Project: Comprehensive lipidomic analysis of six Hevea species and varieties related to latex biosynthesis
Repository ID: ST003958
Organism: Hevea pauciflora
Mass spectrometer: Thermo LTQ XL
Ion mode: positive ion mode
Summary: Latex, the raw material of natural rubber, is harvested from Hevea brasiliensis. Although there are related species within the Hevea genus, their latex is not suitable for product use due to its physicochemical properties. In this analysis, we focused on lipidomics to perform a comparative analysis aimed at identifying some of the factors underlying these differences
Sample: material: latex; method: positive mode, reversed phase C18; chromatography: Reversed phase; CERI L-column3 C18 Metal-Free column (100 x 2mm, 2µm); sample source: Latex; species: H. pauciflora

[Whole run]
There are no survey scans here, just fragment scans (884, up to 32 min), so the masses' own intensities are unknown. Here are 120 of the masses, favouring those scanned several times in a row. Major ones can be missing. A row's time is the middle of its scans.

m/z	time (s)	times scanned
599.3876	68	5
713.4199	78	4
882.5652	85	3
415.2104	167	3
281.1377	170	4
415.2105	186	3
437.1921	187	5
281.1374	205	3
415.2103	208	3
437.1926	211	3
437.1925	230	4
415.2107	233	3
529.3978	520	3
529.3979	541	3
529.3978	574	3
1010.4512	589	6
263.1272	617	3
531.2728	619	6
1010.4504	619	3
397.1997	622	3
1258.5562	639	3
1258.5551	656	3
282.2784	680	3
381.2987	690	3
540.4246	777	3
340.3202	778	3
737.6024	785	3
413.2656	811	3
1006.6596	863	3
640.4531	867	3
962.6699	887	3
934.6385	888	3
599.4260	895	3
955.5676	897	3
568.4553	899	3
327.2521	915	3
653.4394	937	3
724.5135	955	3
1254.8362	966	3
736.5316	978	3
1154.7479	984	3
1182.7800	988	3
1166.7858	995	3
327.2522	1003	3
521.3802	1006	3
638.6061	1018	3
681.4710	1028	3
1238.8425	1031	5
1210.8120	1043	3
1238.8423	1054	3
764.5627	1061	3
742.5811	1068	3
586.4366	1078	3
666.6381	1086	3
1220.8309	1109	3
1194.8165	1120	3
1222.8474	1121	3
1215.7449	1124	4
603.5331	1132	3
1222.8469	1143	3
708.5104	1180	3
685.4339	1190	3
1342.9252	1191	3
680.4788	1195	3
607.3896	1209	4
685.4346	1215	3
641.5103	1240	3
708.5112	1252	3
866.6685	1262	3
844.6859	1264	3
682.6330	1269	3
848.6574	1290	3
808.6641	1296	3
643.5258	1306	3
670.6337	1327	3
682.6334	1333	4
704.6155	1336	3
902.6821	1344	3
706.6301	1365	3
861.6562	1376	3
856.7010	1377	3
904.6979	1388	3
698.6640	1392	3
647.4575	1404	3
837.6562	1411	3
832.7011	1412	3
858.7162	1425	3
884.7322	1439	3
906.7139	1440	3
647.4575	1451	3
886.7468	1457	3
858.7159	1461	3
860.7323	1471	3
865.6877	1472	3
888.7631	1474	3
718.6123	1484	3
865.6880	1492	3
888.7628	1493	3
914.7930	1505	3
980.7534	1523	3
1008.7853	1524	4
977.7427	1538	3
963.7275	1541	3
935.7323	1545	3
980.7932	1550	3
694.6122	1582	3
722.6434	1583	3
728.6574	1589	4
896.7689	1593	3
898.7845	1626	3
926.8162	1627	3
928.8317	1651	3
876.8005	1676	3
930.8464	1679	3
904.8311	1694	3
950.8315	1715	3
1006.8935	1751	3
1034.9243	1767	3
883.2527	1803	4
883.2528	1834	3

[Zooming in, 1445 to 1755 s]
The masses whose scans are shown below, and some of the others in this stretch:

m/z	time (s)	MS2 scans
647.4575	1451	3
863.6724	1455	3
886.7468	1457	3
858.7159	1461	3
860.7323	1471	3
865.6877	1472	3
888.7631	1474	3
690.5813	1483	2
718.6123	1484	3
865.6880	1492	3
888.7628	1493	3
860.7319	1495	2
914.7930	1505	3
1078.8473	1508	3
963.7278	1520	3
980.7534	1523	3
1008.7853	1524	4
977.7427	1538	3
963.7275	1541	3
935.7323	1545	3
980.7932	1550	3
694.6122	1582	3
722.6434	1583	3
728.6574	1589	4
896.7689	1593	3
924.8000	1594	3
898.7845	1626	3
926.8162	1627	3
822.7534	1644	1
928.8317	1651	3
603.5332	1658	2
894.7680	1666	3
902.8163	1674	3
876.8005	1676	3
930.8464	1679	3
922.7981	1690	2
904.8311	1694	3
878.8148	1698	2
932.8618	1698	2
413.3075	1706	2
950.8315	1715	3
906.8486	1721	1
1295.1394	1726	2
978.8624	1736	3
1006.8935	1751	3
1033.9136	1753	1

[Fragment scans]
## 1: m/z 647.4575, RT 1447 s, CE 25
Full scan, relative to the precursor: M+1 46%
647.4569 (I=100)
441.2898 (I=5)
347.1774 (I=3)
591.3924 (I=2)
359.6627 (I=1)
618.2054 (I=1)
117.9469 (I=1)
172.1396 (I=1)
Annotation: Ion C42H64O3P+, likely [M+H]+ of C42H63O3P; structure open. Estimated probability 0.93.
Candidates for C42H63O3P [M+H]+, with the chance of each:
  Irgafos 168, CC(C)(C)c1ccc(OP(Oc2ccc(C(C)(C)C)cc2C(C)(C)C)Oc2ccc(C(C)(C)C)cc2C(C)(C)C)c(C(C)(C)C)c1 (0.28)
  tris(3,5-ditert-butylphenyl) phosphite, CC(C)(C)c1cc(OP(Oc2cc(C(C)(C)C)cc(C(C)(C)C)c2)Oc2cc(C(C)(C)C)cc(C(C)(C)C)c2)cc(C(C)(C)C)c1 (0.03)
  none of these (0.69)
Peak formulas, by exact mass:
  347.1774 = C27H23+
  591.3924 = C38H56O3P+
  647.4569 = C42H64O3P+ (precursor)

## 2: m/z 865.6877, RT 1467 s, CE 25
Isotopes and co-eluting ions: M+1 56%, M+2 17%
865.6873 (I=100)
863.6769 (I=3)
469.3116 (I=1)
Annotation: Composition C53H94NaO7+; not identified further. Another ion of the same compound would help confirm this.

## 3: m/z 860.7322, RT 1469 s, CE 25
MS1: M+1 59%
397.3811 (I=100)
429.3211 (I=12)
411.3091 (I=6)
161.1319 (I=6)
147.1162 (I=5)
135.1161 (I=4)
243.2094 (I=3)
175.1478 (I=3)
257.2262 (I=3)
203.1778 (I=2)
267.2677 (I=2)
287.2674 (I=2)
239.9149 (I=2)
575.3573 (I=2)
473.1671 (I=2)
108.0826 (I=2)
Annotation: C53H94O7, [M+NH4]+: CCCCCCCCCCCCCCCCCC(=O)OCC1OC(OC2CCC3(C)C(=CCC4C3CCC3(C)C(C(C)CCC(CC)C(C)C)CCC43)C2)C(O)C(O)C1O or an isomer (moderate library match). Branching and double-bond position are not determined by this spectrum.
Peak formulas, by exact mass:
  135.1161 = C10H15+
  147.1162 = C11H15+
  161.1319 = C12H17+
  175.1478 = C13H19+
  203.1778 = C15H23+
  243.2094 = C18H27+
  267.2677 = C18H35O+
  397.3811 = C29H49+
  411.3091 = C24H43O5+
  429.3211 = C27H43NO3+•

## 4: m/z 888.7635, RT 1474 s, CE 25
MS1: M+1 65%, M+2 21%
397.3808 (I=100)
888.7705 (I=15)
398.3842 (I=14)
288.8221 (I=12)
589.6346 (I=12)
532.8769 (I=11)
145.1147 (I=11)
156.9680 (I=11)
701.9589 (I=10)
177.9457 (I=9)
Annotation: [M+NH4]+ of C55H98O7; a weak lead is CCCCCCCCCCCCCCCCCCCC(=O)OCC1OC(OC2CCC3(C)C(=CCC4C3CCC3(C)C(C(C)CCC(CC)C(C)C)CCC43)C2)C(O)C(O)C1O or something close to it. Estimated probability 0.51.
Peak formulas, by exact mass:
  397.3808 = C29H49+
  888.7705 = C55H102NO7+ (precursor)

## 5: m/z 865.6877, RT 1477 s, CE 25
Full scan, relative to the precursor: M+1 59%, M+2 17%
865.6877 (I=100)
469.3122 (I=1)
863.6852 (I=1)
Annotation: Appears at about the same time as scan 3, and the two masses fit one molecule, C53H94O7, as [M+NH4]+ there and [M+Na]+ here. [M+Na]+ of C53H94O7; a weak lead is CCCCCCCCCCCCCCCCCC(=O)OCC1OC(OC2CCC3(C)C(=CCC4C3CCC3(C)C(C(C)CCC(CC)C(C)C)CCC43)C2)C(O)C(O)C1O or something close to it. Estimated probability 0.58.
Candidates for C53H94O7 [M+Na]+, with the chance of each:
  CCCCCCCCCCCCCCCCCC(=O)OCC1OC(OC2CCC3(C)C(=CCC4C3CCC3(C)C(C(C)CCC(CC)C(C)C)CCC43)C2)C(O)C(O)C1O (0.19)
  none of these (0.81)

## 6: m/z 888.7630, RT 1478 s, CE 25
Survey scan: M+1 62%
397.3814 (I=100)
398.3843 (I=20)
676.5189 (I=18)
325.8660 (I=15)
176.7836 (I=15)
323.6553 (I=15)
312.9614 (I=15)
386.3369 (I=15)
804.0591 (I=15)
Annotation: Likely CCCCCCCCCCCCCCCCCCCC(=O)OCC1OC(OC2CCC3(C)C(=CCC4C3CCC3(C)C(C(C)CCC(CC)C(C)C)CCC43)C2)C(O)C(O)C1O or a close isomer (C55H98O7, [M+NH4]+). Estimated probability 0.72.
Candidates for C55H98O7 [M+NH4]+, with the chance of each:
  CCCCCCCCCCCCCCCCCCCC(=O)OCC1OC(OC2CCC3(C)C(=CCC4C3CCC3(C)C(C(C)CCC(CC)C(C)C)CCC43)C2)C(O)C(O)C1O (0.44)
  CCCCCCCCCCCCCCCCCCCC(=O)OC1C(CO)OC(OC2CCC3(C)C(=CCC4C3CCC3(C)C(C(C)CCC(CC)C(C)C)CCC43)C2)C(O)C1O (0.15)
  none of these (0.41)
Peak formulas, by exact mass:
  397.3814 = C29H49+

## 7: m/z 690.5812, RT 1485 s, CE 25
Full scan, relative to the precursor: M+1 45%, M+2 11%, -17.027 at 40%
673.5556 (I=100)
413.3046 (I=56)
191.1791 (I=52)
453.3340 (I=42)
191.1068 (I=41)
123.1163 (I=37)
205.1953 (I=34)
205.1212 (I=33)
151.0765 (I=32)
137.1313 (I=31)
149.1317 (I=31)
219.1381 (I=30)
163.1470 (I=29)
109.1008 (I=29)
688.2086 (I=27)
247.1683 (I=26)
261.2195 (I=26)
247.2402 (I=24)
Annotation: Ion C46H76NO3+, likely [M+NH4]+ of C46H72O3; structure open.

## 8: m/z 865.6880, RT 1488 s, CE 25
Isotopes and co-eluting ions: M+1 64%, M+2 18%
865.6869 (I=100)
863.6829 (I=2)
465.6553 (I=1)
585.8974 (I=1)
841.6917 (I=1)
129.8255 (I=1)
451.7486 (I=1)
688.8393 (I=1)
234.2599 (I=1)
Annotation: Best ion formula, uncertain: C53H94NaO7+. Another ion of the same compound would help confirm this.

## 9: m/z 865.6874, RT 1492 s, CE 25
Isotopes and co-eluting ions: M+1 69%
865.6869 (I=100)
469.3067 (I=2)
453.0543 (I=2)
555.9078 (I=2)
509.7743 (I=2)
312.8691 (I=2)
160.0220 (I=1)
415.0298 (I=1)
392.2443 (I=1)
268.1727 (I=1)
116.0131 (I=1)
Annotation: Best ion formula, uncertain: C53H94NaO7+. Another ion of the same compound would help confirm this.

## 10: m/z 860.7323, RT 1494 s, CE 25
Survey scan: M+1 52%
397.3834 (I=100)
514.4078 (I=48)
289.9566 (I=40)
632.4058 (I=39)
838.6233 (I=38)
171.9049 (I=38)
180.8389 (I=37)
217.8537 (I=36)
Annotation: Best ion formula, uncertain: C53H98NO7+. Some main peaks are unassigned, so the spectrum may be mixed.

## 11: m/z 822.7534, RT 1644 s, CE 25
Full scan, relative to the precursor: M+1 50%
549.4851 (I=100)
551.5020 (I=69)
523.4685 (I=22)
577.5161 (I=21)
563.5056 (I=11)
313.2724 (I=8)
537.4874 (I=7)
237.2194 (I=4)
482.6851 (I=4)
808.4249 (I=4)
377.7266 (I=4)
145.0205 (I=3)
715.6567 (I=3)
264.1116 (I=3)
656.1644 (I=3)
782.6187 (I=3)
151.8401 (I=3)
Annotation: [M+NH4]+ of TG 48:1, C51H96O6 (rule-based lipid annotation). Sum composition; the individual chains are not resolved.
Peak formulas, by exact mass:
  237.2194 = C16H29O+
  313.2724 = C19H37O3+
  523.4685 = C33H63O4+
  549.4851 = C35H65O4+
  551.5020 = C35H67O4+
  577.5161 = C37H69O4+

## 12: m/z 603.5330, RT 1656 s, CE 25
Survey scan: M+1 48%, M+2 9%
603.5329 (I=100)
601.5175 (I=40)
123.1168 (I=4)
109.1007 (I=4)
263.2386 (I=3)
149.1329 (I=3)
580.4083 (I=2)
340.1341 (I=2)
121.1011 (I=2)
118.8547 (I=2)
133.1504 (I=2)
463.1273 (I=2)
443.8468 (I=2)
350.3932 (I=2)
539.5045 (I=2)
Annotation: Best ion formula, uncertain: C39H71O4+. A better scan would help confirm this.

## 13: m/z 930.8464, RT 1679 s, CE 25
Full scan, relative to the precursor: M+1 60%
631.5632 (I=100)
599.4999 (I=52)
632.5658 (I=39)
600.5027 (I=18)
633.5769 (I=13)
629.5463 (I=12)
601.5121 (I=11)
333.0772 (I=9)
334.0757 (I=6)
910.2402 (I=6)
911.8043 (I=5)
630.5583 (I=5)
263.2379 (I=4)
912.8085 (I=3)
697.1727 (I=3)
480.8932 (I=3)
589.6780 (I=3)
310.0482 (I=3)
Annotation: Ion C59H112NO6+, likely [M+NH4]+ of C59H108O6; structure open. Estimated probability 0.98. Likely class: Glycerolipids.
Peak formulas, by exact mass:
  629.5463 = C41H73O4+
  631.5632 = C41H75O4+
  633.5769 = C41H77O4+

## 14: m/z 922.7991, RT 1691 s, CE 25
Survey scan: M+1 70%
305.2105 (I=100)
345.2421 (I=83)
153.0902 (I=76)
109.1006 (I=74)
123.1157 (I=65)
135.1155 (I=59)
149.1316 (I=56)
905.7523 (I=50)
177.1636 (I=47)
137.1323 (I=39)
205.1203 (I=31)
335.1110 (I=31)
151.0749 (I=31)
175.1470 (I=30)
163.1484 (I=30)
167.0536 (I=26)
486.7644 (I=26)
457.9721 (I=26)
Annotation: Best ion formula, uncertain: C63H104NO3+. Estimated probability 0.56.
Peak formulas, by exact mass:
  109.1006 = C8H13+
  123.1157 = C9H15+
  135.1155 = C10H15+
  137.1323 = C10H17+
  149.1316 = C11H17+
  151.0749 = C9H11O2+
  153.0902 = C9H13O2+
  175.1470 = C13H19+
  177.1636 = C13H21+
  205.1203 = C13H17O2+
  305.2105 = C19H29O3+

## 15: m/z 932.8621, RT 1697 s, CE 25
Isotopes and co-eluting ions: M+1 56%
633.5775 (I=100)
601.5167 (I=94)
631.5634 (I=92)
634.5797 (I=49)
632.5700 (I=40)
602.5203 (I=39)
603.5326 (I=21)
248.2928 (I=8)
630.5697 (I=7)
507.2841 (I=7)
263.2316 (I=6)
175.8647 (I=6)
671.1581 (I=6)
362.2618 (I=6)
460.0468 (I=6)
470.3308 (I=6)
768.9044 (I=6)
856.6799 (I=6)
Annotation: triacylglycerol; TG 56:2; C59H110O6; [M+NH4]+. Only the total of carbons and double bonds is known.
Peak formulas, by exact mass:
  603.5326 = C39H71O4+
  631.5634 = C41H75O4+
  632.5700 = C41H76O4+•
  633.5775 = C41H77O4+

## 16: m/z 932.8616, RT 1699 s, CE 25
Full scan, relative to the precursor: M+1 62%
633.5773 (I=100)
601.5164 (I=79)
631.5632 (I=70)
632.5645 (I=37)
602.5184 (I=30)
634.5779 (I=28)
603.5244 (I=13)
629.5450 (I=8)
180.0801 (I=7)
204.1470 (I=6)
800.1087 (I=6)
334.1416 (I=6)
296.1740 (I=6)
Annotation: Ion C59H114NO6+, likely [M+NH4]+ of C59H110O6; structure open.

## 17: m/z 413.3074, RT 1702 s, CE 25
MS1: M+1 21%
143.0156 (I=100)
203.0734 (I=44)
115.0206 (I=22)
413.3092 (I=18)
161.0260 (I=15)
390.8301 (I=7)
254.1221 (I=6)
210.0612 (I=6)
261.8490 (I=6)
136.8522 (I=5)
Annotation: Best ion formula, uncertain: C24H45O3S+. May be an in-source fragment. Estimated probability 0.75.
Peak formulas, by exact mass:
  115.0206 = C5H7OS+
  143.0156 = C6H7O2S+
  161.0260 = C6H9O3S+
  203.0734 = C9H15O3S+
  413.3092 = C24H45O3S+ (precursor)

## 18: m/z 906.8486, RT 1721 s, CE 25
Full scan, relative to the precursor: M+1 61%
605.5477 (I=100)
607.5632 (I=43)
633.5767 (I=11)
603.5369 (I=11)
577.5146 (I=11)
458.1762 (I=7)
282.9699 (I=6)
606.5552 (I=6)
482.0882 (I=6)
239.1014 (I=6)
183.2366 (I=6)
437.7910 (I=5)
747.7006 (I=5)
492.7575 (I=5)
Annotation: Lipid: TG 54:1 (C57H108O6, [M+NH4]+).
Peak formulas, by exact mass:
  577.5146 = C37H69O4+
  605.5477 = C39H73O4+
  607.5632 = C39H75O4+
  633.5767 = C41H77O4+

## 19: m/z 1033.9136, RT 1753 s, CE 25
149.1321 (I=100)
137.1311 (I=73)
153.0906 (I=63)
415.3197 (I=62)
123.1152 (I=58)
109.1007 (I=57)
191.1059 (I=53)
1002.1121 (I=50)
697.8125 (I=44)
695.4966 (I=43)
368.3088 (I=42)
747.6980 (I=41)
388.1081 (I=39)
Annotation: Best ion formula, uncertain: C68H121O6+.
Peak formulas, by exact mass:
  109.1007 = C8H13+
  137.1311 = C10H17+
  149.1321 = C11H17+
  153.0906 = C9H13O2+
  191.1059 = C12H15O2+
  415.3197 = C27H43O3+
  747.6980 = C52H91O2+

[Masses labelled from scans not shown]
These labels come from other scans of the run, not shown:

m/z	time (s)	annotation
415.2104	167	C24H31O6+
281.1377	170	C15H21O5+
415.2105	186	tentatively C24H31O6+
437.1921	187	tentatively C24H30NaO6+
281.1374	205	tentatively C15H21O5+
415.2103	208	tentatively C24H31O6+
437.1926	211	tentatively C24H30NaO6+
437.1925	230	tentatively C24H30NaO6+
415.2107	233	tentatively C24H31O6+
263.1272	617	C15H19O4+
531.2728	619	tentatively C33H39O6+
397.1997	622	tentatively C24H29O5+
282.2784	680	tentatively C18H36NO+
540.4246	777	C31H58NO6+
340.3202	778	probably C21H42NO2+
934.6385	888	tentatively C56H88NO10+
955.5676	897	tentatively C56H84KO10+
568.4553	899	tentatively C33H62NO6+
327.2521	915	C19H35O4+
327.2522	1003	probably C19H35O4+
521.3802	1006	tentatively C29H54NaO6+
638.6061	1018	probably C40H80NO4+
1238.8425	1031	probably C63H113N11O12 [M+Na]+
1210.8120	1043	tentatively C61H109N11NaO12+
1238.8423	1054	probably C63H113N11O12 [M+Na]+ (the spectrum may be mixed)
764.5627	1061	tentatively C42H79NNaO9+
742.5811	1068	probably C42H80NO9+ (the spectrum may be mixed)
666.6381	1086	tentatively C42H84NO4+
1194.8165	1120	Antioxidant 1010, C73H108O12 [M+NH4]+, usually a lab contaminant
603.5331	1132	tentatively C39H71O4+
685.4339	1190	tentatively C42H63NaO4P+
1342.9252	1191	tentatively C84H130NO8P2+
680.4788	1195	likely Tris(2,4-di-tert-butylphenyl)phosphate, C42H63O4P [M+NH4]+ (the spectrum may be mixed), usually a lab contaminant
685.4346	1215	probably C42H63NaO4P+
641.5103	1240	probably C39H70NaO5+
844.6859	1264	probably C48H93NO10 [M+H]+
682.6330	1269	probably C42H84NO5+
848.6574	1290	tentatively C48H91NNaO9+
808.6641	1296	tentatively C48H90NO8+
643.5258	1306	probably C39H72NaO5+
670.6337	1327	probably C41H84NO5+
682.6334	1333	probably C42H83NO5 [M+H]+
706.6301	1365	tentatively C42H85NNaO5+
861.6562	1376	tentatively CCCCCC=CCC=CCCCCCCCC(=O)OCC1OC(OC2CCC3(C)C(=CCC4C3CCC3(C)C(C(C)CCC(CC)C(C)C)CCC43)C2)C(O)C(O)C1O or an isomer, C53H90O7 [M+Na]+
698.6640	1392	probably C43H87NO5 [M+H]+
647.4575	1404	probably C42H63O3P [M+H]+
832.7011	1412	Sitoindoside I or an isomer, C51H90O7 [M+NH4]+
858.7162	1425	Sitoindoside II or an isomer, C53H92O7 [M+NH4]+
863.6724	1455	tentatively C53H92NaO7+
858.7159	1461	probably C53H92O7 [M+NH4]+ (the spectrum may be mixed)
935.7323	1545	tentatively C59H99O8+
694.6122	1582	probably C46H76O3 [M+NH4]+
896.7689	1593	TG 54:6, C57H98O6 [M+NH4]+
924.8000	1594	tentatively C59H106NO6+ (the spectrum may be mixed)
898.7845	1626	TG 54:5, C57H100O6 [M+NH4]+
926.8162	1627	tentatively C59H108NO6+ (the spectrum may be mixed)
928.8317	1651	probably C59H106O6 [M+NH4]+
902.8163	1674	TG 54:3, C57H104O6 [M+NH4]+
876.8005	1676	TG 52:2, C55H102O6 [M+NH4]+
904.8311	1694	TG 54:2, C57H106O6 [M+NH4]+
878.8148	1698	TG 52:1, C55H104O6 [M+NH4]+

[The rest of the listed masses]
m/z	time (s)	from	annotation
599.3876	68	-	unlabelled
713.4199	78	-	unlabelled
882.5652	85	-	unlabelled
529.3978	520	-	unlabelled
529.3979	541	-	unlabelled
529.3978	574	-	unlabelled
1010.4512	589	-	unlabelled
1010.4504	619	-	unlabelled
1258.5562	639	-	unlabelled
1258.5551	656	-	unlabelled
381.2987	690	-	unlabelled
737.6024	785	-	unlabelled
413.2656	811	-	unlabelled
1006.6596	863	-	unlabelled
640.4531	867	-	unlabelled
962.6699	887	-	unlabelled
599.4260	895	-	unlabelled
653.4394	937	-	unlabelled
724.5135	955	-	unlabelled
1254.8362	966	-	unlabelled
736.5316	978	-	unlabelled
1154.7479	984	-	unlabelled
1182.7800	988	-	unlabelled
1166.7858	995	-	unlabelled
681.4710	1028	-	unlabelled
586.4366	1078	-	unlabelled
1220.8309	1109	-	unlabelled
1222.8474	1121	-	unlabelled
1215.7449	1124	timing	probably [M+K]+ of the molecule that gives 1194.8165 (Antioxidant 1010), usually a lab contaminant
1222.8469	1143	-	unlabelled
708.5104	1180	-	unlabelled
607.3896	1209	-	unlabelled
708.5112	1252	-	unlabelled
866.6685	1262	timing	probably [M+Na]+ of the molecule that gives 844.6859 (C48H93NO10)
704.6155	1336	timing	probably [M+Na]+ of the molecule that gives 682.6334 (C42H83NO5)
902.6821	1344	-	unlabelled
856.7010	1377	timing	probably [M+NH4]+ of the molecule that gives 861.6562 (C53H90O7)
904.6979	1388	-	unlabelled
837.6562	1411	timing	probably [M+Na]+ of the molecule that gives 832.7011 (Sitoindoside I or an isomer)
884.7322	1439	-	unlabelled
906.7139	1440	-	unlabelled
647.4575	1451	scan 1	probably C42H63O3P [M+H]+
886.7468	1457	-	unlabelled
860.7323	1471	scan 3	tentatively CCCCCCCCCCCCCCCCCC(=O)OCC1OC(OC2CCC3(C)C(=CCC4C3CCC3(C)C(C(C)CCC(CC)C(C)C)CCC43)C2)C(O)C(O)C1O or an isomer, C53H94O7 [M+NH4]+
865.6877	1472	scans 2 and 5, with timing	probably [M+Na]+ of the molecule that gives 860.7323 (C53H94O7)
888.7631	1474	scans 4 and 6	likely CCCCCCCCCCCCCCCCCCCC(=O)OCC1OC(OC2CCC3(C)C(=CCC4C3CCC3(C)C(C(C)CCC(CC)C(C)C)CCC43)C2)C(O)C(O)C1O or an isomer, C55H98O7 [M+NH4]+
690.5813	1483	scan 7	probably C46H72O3 [M+NH4]+
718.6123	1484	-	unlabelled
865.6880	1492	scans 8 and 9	tentatively C53H94NaO7+
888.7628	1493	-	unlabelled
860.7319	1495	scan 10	tentatively C53H98NO7+ (the spectrum may be mixed)
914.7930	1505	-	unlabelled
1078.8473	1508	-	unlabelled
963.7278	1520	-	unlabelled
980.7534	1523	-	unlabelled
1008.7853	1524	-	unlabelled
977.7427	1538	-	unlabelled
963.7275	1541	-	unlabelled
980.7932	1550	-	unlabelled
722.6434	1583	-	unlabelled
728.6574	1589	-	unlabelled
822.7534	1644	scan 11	TG 48:1, C51H96O6 [M+NH4]+
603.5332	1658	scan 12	tentatively C39H71O4+
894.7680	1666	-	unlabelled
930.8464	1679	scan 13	probably C59H108O6 [M+NH4]+
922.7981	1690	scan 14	tentatively C63H104NO3+
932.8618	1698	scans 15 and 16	TG 56:2, C59H110O6 [M+NH4]+
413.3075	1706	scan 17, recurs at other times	tentatively C24H45O3S+ (perhaps background, or a peak's tail)
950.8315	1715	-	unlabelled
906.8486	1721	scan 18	TG 54:1, C57H108O6 [M+NH4]+
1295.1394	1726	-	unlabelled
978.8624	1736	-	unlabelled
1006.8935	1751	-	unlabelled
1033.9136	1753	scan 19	tentatively C68H121O6+
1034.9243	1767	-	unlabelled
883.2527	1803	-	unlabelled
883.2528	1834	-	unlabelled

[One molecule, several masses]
- At 1120 s, 2 masses probably come from one molecule, Antioxidant 1010 (C73H108O12), usually a lab contaminant: 1194.8165 [M+NH4]+ and 1215.7449 [M+K]+.
- At 1264 s, 2 masses probably come from one molecule, C48H93NO10: 844.6859 [M+H]+ and 866.6685 [M+Na]+.
- At 1333 s, 2 masses probably come from one molecule, C42H83NO5: 682.6334 [M+H]+ and 704.6155 [M+Na]+.
- At 1376 s, 2 masses probably come from one molecule, tentatively CCCCCC=CCC=CCCCCCCCC(=O)OCC1OC(OC2CCC3(C)C(=CCC4C3CCC3(C)C(C(C)CCC(CC)C(C)C)CCC43)C2)C(O)C(O)C1O or an isomer (C53H90O7): 861.6562 [M+Na]+ and 856.7010 [M+NH4]+.
- At 1412 s, 2 masses probably come from one molecule, Sitoindoside I or an isomer (C51H90O7): 832.7011 [M+NH4]+ and 837.6562 [M+Na]+.
- At 1471 s, 2 masses probably come from one molecule, tentatively CCCCCCCCCCCCCCCCCC(=O)OCC1OC(OC2CCC3(C)C(=CCC4C3CCC3(C)C(C(C)CCC(CC)C(C)C)CCC43)C2)C(O)C(O)C1O or an isomer (C53H94O7): 860.7323 [M+NH4]+ and 865.6877 [M+Na]+.